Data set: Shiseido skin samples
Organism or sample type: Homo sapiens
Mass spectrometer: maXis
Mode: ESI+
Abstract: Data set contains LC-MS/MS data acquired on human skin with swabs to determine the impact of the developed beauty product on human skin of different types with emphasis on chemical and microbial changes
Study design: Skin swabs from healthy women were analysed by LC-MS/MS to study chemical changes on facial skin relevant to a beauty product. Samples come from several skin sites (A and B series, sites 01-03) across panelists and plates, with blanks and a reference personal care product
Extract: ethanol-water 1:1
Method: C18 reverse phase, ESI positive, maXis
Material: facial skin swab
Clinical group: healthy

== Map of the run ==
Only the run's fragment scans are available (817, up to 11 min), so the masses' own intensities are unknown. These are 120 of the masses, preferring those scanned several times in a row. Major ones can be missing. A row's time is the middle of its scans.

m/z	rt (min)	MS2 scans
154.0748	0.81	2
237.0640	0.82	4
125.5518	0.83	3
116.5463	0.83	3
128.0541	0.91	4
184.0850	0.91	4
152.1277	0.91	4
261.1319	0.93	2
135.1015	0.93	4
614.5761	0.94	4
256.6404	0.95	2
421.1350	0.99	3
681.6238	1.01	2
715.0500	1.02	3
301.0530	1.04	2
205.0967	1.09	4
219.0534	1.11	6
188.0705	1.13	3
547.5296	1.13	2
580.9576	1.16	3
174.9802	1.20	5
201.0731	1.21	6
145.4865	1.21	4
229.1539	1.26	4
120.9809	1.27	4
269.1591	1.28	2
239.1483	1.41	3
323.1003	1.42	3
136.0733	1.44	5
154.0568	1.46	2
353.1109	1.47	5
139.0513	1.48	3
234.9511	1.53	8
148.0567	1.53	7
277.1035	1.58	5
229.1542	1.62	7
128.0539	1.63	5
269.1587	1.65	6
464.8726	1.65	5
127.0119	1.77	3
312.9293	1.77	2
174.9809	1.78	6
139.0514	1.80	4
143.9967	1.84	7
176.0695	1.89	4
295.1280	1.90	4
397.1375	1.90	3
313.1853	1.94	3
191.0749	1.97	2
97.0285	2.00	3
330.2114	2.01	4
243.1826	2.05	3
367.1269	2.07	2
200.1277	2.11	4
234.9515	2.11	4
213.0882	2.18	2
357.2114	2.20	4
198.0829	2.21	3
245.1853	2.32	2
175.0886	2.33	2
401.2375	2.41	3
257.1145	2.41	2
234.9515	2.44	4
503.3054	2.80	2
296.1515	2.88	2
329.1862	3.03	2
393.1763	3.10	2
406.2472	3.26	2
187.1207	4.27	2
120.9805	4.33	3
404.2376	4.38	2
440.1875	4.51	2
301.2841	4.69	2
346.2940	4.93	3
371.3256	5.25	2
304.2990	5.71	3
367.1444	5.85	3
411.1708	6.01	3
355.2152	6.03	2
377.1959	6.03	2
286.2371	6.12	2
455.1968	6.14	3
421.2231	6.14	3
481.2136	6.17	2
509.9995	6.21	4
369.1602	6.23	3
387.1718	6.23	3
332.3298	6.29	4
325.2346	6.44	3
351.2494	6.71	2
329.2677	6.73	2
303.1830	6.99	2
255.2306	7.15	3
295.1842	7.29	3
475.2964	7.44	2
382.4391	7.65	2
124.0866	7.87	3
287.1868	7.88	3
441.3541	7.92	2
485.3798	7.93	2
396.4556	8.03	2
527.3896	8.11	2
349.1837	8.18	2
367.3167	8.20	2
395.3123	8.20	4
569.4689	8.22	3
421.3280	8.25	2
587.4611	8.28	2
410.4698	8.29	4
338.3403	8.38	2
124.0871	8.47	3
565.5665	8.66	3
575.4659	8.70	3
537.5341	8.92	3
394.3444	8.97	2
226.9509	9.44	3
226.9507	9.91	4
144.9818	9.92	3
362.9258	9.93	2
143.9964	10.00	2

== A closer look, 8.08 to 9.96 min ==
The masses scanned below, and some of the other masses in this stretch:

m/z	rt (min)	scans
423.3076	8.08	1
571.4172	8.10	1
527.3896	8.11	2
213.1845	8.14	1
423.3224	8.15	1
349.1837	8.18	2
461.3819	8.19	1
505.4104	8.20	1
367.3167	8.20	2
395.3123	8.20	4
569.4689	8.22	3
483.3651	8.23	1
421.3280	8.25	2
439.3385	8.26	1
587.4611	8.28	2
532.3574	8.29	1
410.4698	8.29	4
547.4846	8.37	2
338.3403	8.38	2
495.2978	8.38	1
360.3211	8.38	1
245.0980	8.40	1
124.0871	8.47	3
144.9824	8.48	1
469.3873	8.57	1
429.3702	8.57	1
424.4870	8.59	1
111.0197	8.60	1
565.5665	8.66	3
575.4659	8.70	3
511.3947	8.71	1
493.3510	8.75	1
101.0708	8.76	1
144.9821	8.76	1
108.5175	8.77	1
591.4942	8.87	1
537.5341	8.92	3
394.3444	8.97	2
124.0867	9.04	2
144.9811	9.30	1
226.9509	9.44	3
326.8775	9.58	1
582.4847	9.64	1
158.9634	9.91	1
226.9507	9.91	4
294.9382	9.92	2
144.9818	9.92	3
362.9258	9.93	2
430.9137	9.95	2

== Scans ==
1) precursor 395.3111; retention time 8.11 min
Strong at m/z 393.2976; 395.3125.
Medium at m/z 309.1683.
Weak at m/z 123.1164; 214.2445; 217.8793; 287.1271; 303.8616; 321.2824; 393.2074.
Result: Ion formula probably C24H43O4+. A better scan would help confirm this.

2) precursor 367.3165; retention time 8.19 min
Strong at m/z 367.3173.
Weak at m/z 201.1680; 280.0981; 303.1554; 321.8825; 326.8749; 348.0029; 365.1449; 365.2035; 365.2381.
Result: Ion formula probably C21H44NaO3+. This ion alone may not settle the call.

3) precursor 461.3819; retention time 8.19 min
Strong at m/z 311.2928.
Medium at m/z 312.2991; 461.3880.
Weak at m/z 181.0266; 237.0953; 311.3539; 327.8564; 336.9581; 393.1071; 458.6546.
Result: Likely formula C26H52O6 ([M+H]+, ion C26H53O6+). Class: Fatty Acyls. A better scan would help confirm this.
Possible structures for C26H52O6 [M+H]+ (probability):
  2-[2-[2-(2-hydroxyethoxy)ethoxy]ethoxy]ethyl octadecanoate, CCCCCCCCCCCCCCCCCC(=O)OCCOCCOCCOCCO, p=41%
  something else, p=59%
Assigned peaks:
  461.3880 = precursor
  311.2928 = C20H39O2+

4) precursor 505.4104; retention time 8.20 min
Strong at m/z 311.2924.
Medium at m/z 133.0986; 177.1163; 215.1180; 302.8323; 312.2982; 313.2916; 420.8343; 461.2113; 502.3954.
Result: Ion formula probably C28H57O7+. This ion alone may not settle the call.
Assigned peaks:
  311.2924 = C20H39O2+

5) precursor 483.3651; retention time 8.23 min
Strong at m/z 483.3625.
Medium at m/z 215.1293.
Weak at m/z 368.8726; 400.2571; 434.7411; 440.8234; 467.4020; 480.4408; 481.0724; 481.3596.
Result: Elutes with scan 3, and together they fit one molecule, C26H52O6, as [M+H]+ there and [M+Na]+ here. That would make the ion C26H52NaO6+.

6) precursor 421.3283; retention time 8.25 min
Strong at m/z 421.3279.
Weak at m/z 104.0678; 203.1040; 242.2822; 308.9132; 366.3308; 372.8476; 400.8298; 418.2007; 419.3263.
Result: Ion formula probably C24H46NaO4+. This ion alone may not settle the call.

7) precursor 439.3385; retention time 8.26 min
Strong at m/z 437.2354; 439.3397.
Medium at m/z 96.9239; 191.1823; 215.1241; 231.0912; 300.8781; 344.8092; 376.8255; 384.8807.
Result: Ion formula probably C24H48NaO5+. This ion alone may not settle the call.

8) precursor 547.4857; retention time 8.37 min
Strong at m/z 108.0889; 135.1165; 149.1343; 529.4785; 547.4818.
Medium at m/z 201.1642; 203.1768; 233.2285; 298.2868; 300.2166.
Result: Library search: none. Formula: undetermined. Precursor loses H2O to 529.4785. By mass alone: 149.1343 C11H17+.

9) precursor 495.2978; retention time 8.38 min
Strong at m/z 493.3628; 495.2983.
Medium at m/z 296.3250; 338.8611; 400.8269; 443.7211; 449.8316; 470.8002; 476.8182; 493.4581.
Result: Ion formula C29H45NaO3P+; adduct and structure open. This ion alone may not settle the call. Some main peaks are unassigned, so the spectrum may be mixed.

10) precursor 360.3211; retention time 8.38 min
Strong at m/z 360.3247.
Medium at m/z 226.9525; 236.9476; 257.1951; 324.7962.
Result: Ion formula probably C22H43NNaO+. This ion alone may not settle the call.

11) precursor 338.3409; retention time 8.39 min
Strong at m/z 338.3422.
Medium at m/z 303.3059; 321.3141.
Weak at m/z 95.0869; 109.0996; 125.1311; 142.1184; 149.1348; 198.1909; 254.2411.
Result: Probably FA 22:1 amide, C22H43NO, as [M+H]+.
Assigned peaks:
  338.3422 = precursor
  321.3141 = C22H41O+
  303.3059 = C22H39+
  125.1311 = C9H17+
  109.0996 = C8H13+
  95.0869 = C7H11+

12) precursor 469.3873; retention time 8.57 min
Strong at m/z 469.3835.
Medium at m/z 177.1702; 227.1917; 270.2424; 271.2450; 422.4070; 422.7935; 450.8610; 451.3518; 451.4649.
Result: Ion formula C26H54NaO5+; adduct and structure open. This ion alone may not settle the call.

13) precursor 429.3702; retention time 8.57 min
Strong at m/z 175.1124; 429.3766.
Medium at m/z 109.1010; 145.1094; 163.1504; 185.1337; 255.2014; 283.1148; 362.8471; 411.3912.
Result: Ion formula probably C29H49O2+. A better scan would help confirm this.

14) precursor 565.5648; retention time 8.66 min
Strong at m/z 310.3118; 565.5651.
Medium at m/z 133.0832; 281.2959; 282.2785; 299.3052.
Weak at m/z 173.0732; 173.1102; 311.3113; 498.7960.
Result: Likely N-[2-(hexadecanoylamino)ethyl]octadecanamide, CCCCCCCCCCCCCCCCCC(=O)NCCNC(=O)CCCCCCCCCCCCCCC or a close isomer (C36H72N2O2, [M+H]+). Class: Fatty Acyls. A better scan would help confirm this.
Assigned peaks:
  565.5651 = precursor
  310.3118 = C20H40NO+
  299.3052 = C18H39N2O+
  282.2785 = C18H36NO+
  281.2959 = C18H37N2+

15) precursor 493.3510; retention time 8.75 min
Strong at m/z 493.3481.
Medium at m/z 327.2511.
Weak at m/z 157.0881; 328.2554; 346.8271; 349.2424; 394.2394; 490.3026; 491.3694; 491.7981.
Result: Ion formula probably C27H50NaO6+.

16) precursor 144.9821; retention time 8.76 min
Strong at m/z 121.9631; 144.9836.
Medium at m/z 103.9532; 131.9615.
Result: Likely inorganic or metal-containing ion.

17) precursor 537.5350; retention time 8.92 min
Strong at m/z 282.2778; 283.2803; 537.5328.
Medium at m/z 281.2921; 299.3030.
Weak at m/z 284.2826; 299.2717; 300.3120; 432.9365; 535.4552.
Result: [M+H]+ of C34H68N2O2; a weak lead is N-[2-(hexadecanoylamino)ethyl]hexadecanamide, CCCCCCCCCCCCCCCC(=O)NCCNC(=O)CCCCCCCCCCCCCCC or something close to it. Class: Fatty Acyls.
Assigned peaks:
  537.5328 = precursor
  299.3030 = C18H39N2O+
  282.2778 = C18H36NO+
  281.2921 = C18H37N2+

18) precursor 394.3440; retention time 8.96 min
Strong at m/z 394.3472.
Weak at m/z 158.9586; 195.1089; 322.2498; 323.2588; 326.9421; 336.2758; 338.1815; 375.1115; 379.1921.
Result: Ion formula probably C28H44N+. A better scan would help confirm this.

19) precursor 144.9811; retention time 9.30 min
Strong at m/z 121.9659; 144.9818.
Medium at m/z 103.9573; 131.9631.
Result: Likely inorganic or metal-containing ion.

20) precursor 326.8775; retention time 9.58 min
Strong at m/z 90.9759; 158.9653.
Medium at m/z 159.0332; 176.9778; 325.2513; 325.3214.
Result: Probably not a sample metabolite as such: salt cluster ion, C2H6O6Cl2Na4K+. A better scan would help confirm this.

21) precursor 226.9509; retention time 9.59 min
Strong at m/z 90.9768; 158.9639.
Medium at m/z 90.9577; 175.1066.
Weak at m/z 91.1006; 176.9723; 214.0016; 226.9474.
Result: Likely salt cluster ion. A better scan would help confirm this.

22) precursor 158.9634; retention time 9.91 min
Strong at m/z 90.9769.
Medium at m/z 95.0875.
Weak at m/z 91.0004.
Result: Likely salt cluster ion. A better scan would help confirm this.

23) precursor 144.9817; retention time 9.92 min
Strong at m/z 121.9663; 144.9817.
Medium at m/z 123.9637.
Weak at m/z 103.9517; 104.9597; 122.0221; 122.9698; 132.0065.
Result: Likely inorganic or metal-containing ion.

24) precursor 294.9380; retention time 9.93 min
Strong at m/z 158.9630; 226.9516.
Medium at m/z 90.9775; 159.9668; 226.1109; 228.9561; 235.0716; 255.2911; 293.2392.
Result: Likely salt cluster ion.

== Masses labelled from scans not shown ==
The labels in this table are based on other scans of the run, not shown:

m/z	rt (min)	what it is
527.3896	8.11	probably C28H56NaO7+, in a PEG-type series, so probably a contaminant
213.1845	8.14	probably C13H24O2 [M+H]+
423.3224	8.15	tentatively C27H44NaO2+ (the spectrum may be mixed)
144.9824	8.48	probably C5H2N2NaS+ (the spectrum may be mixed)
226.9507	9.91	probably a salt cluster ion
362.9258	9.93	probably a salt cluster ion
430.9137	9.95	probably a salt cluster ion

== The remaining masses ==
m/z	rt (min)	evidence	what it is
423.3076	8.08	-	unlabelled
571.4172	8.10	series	probably a PEG-type polymer or detergent, one of a series 44.026 Da apart in neutral mass
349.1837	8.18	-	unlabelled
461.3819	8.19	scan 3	probably C26H52O6 [M+H]+
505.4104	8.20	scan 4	tentatively C28H57O7+
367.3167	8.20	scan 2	tentatively C21H44NaO3+
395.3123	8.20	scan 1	tentatively C24H43O4+, in a PEG-type series, so probably a contaminant
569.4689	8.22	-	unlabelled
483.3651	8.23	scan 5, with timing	probably [M+Na]+ of the molecule that gives 461.3819 (C26H52O6)
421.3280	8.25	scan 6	tentatively C24H46NaO4+
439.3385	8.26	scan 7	tentatively C24H48NaO5+, in a PEG-type series, so probably a contaminant
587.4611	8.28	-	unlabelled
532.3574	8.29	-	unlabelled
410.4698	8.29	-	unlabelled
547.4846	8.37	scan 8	unlabelled
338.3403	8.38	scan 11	likely FA 22:1 amide, C22H43NO [M+H]+, usually a lab contaminant
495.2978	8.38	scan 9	probably C29H45NaO3P+ (the spectrum may be mixed)
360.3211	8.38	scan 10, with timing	probably [M+Na]+ of the molecule that gives 338.3403 (likely FA 22:1 amide), usually a lab contaminant
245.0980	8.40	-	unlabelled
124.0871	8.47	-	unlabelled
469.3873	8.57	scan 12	probably C26H54NaO5+
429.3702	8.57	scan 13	tentatively C29H49O2+
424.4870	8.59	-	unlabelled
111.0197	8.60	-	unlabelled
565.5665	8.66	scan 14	likely N-[2-(hexadecanoylamino)ethyl]octadecanamide or an isomer, C36H72N2O2 [M+H]+, usually a lab contaminant
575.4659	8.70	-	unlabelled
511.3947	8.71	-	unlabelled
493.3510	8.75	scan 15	tentatively C27H50NaO6+
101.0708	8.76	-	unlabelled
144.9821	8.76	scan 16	probably an inorganic or metal-containing ion
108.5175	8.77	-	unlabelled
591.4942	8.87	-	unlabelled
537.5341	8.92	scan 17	tentatively N-[2-(hexadecanoylamino)ethyl]hexadecanamide or an isomer, C34H68N2O2 [M+H]+, usually a lab contaminant
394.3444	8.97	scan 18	tentatively C28H44N+
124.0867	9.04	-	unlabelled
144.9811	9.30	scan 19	probably an inorganic or metal-containing ion
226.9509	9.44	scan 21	probably a salt cluster ion
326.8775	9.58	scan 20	probably a salt cluster ion
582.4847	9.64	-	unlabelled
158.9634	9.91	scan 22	probably a salt cluster ion
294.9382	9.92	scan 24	probably a salt cluster ion
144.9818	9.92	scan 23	probably an inorganic or metal-containing ion

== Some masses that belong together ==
- At 8.19 min, 2 masses probably come from one molecule, C26H52O6: 461.3819 [M+H]+ and 483.3651 [M+Na]+.
- At 8.38 min, 2 masses probably come from one molecule, likely FA 22:1 amide (C22H43NO), usually a lab contaminant: 338.3403 [M+H]+ and 360.3211 [M+Na]+.